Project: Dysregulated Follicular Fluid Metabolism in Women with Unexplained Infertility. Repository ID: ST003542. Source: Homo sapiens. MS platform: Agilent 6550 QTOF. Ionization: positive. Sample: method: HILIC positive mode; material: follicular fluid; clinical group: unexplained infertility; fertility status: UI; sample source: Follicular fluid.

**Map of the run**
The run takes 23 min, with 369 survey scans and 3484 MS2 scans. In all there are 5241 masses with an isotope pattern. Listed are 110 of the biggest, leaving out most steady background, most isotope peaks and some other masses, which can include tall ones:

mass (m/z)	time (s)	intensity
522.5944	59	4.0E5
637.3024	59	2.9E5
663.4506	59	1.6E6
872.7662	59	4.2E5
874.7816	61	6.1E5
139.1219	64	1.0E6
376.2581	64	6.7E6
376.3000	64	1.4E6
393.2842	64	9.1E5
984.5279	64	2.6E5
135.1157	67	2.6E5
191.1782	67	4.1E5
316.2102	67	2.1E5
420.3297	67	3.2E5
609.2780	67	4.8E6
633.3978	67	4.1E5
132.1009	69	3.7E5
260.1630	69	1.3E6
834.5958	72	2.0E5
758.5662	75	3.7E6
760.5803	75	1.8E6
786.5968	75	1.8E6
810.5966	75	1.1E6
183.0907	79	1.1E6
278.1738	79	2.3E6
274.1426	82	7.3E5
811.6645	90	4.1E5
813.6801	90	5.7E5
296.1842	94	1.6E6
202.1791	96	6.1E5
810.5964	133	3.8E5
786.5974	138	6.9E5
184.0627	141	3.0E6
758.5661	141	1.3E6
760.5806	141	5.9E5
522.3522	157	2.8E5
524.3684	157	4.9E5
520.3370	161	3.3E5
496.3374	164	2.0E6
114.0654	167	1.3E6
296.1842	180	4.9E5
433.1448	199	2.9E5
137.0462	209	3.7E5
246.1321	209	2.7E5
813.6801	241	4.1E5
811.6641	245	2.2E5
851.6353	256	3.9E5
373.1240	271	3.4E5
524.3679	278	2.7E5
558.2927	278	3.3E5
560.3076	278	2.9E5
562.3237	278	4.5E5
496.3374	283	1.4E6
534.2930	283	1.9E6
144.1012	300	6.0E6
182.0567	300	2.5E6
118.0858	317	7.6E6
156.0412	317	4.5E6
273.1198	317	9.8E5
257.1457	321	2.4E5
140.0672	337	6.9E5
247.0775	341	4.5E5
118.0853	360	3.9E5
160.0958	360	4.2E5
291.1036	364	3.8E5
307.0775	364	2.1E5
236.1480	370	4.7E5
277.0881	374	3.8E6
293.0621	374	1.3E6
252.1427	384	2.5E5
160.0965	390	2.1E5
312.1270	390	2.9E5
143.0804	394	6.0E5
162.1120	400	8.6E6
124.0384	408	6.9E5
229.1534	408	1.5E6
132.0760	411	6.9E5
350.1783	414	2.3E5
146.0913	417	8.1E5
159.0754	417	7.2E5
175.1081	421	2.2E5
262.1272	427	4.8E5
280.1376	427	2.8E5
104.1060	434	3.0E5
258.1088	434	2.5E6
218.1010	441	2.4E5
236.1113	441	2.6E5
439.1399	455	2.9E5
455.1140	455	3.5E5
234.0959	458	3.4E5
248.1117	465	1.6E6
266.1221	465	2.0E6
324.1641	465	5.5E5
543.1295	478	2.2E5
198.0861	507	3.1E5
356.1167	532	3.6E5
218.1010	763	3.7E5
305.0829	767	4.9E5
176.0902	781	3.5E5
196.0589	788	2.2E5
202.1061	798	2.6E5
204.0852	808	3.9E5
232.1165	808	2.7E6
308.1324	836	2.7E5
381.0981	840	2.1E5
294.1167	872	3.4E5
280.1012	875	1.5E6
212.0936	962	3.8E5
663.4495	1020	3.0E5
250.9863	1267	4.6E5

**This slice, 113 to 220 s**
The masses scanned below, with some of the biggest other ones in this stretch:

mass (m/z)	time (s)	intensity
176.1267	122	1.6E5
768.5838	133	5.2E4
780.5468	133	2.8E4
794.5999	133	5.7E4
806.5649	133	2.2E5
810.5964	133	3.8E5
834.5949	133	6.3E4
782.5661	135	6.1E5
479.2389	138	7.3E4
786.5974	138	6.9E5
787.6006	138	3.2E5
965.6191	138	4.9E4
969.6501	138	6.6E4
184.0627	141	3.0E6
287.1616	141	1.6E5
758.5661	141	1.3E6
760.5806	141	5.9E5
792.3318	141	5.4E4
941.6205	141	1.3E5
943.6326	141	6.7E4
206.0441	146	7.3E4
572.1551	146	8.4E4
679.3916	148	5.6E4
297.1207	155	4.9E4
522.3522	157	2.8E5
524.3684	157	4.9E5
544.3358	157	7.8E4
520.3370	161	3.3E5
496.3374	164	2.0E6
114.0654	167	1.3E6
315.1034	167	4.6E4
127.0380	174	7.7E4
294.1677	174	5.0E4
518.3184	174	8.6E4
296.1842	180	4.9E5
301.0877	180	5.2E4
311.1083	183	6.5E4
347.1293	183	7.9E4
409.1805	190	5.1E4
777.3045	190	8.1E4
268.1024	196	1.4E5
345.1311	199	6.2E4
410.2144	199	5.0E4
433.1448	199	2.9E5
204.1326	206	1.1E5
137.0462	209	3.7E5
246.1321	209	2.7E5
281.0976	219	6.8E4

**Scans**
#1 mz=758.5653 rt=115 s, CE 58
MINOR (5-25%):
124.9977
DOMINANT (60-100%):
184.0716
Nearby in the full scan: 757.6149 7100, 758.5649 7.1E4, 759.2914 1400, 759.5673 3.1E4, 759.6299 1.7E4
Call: Fragments are those of a phosphatidylcholine. Mass fits PC 34:2, C42H80NO8P, as [M+H]+. Sum composition; the individual chains are not resolved.
Fragment ions: 184.0716 = C5H15NO4P+ | 124.9977 = C2H6O4P+

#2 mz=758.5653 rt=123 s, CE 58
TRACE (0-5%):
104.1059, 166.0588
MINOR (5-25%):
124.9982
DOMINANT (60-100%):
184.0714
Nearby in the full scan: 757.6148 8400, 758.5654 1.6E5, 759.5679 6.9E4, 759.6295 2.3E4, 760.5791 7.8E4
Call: [M+H]+ of PC 34:2, C42H80NO8P (rule-based lipid annotation).
Fragment ions: 184.0714 = C5H15NO4P+ | 124.9982 = C2H6O4P+

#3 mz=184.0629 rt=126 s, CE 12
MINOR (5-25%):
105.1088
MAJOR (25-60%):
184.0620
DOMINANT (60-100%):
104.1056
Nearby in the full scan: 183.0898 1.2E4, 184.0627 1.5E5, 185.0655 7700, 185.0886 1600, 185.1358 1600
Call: Ion formula probably C5H14NO4S+.
Structure candidates for C5H13NO4S [M+H]+, most likely first: 0.35 choline sulfate, C[N+](C)(C)CCOS(=O)(=O)[O-] | 0.65 not listed
Fragment ions: 184.0620 = C5H14NO4S+ (precursor) | 104.1056 = C5H14NO+

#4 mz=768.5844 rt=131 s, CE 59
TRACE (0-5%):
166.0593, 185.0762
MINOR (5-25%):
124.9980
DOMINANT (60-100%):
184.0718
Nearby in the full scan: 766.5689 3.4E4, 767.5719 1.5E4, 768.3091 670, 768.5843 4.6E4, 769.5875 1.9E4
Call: ether phosphatidylcholine; PC O-36:4; C44H82NO7P; [M+H]+. Sum composition; the individual chains are not resolved.
Fragment ions: 184.0718 = C5H15NO4P+ | 124.9980 = C2H6O4P+

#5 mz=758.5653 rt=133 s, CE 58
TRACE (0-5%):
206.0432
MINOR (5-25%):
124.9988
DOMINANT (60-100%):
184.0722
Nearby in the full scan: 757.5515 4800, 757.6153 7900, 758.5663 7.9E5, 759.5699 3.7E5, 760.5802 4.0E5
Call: Likely the lipid PC 34:2 (C42H80NO8P, [M+H]+).
Fragment ions: 184.0722 = C5H15NO4P+ | 124.9988 = C2H6O4P+

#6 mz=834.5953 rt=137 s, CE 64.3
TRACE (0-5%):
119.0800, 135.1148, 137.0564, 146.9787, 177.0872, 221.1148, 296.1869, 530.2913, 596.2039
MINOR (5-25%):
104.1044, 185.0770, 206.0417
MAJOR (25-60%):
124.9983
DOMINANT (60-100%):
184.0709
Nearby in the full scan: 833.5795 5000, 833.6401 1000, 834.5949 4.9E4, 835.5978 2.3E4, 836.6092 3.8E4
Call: Likely the lipid PC 40:6 (C48H84NO8P, [M+H]+).
Fragment ions: 184.0709 = C5H15NO4P+ | 124.9983 = C2H6O4P+

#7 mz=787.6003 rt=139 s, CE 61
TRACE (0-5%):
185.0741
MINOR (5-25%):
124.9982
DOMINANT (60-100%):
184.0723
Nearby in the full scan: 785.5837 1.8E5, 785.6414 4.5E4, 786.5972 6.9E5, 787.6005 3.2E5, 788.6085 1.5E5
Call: Ion formula probably C44H85NO8P+. What was isolated is the M+1 isotope of that ion.

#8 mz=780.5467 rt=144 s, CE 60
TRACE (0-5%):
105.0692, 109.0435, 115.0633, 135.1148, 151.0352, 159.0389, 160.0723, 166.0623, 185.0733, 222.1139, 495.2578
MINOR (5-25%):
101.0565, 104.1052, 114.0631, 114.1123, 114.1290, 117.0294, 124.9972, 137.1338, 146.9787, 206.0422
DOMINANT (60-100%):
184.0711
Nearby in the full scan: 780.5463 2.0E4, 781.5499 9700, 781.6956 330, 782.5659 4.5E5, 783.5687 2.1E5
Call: Composition C42H80NNaO8P+; not identified further. This ion alone may not settle the call.
Fragment ions: 206.0422 = C10H8NO4+ | 135.1148 = C10H15+ | 117.0294 = C6H6NaO+ | 104.1052 = C5H14NO+

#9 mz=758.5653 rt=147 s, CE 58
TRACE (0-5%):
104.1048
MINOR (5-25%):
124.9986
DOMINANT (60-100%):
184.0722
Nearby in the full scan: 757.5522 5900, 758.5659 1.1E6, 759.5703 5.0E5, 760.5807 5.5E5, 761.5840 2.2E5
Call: Lipid: PC 34:2 (C42H80NO8P, [M+H]+). Sum composition; the individual chains are not resolved.
Fragment ions: 184.0722 = C5H15NO4P+ | 124.9986 = C2H6O4P+

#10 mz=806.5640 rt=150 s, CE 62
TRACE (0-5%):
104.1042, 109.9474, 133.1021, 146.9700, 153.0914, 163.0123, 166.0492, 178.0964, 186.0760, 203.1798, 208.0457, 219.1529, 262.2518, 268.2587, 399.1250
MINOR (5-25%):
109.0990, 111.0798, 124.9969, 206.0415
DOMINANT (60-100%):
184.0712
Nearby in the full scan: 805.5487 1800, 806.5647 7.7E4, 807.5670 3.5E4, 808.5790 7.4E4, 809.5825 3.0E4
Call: Likely formula C46H80NO8P ([M+H]+, ion C46H81NO8P+). Likely class: Glycerophospholipids. A better scan would help confirm this.
Fragment ions: 184.0712 = C5H15NO4P+ | 111.0798 = C7H11O+

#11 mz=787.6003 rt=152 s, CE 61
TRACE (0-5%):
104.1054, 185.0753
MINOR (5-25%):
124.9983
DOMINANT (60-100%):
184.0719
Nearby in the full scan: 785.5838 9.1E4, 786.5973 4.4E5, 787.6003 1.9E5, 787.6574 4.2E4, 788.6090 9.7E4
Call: Composition C44H85NO8P+; not identified further. What was isolated is the M+1 isotope of that ion.

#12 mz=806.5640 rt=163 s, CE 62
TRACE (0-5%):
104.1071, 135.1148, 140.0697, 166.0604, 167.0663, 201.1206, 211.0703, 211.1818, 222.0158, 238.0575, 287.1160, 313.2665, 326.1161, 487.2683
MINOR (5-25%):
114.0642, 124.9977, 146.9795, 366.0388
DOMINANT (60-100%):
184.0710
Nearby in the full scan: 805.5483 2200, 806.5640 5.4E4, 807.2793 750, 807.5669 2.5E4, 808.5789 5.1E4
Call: Likely formula C46H80NO8P ([M+H]+, ion C46H81NO8P+).
Fragment ions: 184.0710 = C5H15NO4P+ | 124.9977 = C2H6O4P+

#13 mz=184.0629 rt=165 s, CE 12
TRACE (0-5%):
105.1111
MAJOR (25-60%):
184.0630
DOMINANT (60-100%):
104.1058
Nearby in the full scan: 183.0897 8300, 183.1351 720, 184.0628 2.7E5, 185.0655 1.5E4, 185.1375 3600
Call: Ion formula probably C5H14NO4S+.
Structure candidates for C5H13NO4S [M+H]+, most likely first: 0.35 choline sulfate, C[N+](C)(C)CCOS(=O)(=O)[O-] | 0.65 not listed
Fragment ions: 184.0630 = C5H14NO4S+ (precursor) | 104.1058 = C5H14NO+

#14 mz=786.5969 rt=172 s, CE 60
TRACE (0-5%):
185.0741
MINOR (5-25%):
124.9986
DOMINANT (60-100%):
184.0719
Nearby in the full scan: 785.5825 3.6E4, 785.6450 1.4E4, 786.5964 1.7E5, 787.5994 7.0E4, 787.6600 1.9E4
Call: Composition C44H85NO8P+; not identified further.
Fragment ions: 184.0719 = C5H15NO4P+ | 124.9986 = C2H6O4P+

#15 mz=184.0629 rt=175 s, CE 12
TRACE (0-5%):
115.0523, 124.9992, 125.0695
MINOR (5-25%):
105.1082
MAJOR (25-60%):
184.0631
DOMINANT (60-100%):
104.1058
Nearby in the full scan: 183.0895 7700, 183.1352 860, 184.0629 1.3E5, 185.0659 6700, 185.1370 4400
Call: Ranked ion formulas (unconfirmed): C5H14NO4S+ 0.15. Mass differences fit SO3 to 104.1058. Low-mass fragments fit 104.1058 C5H14NO+. Commonly read as 104.1058 (choline), though other structures fit.

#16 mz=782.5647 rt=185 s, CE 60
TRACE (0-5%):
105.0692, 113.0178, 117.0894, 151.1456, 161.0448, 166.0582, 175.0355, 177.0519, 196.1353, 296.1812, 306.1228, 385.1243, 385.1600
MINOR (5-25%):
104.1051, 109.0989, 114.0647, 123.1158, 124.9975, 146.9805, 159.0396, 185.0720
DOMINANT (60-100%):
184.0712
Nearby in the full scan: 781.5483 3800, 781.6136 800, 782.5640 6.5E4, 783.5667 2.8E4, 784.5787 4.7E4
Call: Likely formula C44H80NO8P ([M+H]+, ion C44H81NO8P+).
Fragment ions: 184.0712 = C5H15NO4P+ | 159.0396 = C3H12O5P+ | 123.1158 = C9H15+ | 117.0894 = C6H13O2+ | 104.1051 = C5H14NO+

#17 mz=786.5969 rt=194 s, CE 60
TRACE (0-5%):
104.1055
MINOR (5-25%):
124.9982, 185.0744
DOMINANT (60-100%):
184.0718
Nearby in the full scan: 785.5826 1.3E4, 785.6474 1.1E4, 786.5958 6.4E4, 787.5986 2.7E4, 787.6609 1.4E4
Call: Lipid: PC 36:2 (C44H84NO8P, [M+H]+).
Fragment ions: 184.0718 = C5H15NO4P+ | 124.9982 = C2H6O4P+

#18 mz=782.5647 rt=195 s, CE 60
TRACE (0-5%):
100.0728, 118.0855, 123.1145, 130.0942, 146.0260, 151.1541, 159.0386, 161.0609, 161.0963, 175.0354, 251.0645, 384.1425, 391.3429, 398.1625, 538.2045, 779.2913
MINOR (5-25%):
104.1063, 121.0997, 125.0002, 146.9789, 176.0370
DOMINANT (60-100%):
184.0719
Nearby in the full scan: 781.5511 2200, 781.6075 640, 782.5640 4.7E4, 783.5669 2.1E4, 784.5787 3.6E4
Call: Lipid PC 36:4 (C44H80NO8P, [M+H]+); chains and positions are not fixed.
Fragment ions: 184.0719 = C5H15NO4P+ | 121.0997 = C9H13+ | 104.1063 = C5H14NO+

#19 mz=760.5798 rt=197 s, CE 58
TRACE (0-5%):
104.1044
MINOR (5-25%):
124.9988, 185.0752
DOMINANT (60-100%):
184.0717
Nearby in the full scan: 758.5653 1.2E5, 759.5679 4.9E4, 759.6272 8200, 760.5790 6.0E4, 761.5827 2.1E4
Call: PC 34:1, C42H82NO8P, [M+H]+; phosphatidylcholine by its class-specific fragments.
Fragment ions: 184.0717 = C5H15NO4P+ | 124.9988 = C2H6O4P+

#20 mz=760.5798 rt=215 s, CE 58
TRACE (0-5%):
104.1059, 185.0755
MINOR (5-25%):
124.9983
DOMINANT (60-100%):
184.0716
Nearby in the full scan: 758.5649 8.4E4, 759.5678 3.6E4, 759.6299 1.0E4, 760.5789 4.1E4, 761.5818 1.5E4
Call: Fragments are those of a phosphatidylcholine. Mass fits PC 34:1, C42H82NO8P, as [M+H]+.
Fragment ions: 184.0716 = C5H15NO4P+ | 124.9983 = C2H6O4P+

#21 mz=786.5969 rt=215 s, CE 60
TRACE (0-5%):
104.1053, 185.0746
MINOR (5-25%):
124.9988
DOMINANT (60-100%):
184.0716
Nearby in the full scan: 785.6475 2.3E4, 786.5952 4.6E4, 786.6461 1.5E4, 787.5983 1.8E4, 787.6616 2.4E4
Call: Composition C44H85NO8P+; not identified further.
Fragment ions: 184.0716 = C5H15NO4P+ | 124.9988 = C2H6O4P+

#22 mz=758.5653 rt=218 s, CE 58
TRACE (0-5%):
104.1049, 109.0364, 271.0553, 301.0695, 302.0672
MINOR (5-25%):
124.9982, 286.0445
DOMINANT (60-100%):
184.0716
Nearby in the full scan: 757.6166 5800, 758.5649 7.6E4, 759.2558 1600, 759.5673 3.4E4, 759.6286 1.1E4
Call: phosphatidylcholine; PC 34:2; C42H80NO8P; [M+H]+. Sum composition; the individual chains are not resolved.
Fragment ions: 286.0445 = C11H13NO6P+ | 184.0716 = C5H15NO4P+ | 124.9982 = C2H6O4P+

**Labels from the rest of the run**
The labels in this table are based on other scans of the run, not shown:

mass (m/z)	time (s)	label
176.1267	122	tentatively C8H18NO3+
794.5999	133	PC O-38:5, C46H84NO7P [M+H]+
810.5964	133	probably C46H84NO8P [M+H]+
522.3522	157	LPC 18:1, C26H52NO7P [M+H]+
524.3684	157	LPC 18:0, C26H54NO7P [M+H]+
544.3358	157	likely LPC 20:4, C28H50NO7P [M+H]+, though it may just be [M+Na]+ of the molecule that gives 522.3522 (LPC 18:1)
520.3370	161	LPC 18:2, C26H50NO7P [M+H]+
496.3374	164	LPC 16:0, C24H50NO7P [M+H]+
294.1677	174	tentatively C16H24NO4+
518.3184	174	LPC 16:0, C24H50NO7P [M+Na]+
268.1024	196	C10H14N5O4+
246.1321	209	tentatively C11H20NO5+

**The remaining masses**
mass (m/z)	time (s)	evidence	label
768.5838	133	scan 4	PC O-36:4, C44H82NO7P [M+H]+
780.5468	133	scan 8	probably C42H80NNaO8P+
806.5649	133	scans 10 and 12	probably C46H80NO8P [M+H]+
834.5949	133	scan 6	likely PC 40:6, C48H84NO8P [M+H]+
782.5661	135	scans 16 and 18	PC 36:4, C44H80NO8P [M+H]+
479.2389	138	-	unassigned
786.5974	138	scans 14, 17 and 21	PC 36:2, C44H84NO8P [M+H]+
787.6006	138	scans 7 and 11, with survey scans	probably an isotope peak of 786.5974
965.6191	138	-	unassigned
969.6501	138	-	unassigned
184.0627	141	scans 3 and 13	tentatively C5H14NO4S+
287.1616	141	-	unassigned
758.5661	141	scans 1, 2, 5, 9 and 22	PC 34:2, C42H80NO8P [M+H]+
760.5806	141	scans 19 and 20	PC 34:1, C42H82NO8P [M+H]+
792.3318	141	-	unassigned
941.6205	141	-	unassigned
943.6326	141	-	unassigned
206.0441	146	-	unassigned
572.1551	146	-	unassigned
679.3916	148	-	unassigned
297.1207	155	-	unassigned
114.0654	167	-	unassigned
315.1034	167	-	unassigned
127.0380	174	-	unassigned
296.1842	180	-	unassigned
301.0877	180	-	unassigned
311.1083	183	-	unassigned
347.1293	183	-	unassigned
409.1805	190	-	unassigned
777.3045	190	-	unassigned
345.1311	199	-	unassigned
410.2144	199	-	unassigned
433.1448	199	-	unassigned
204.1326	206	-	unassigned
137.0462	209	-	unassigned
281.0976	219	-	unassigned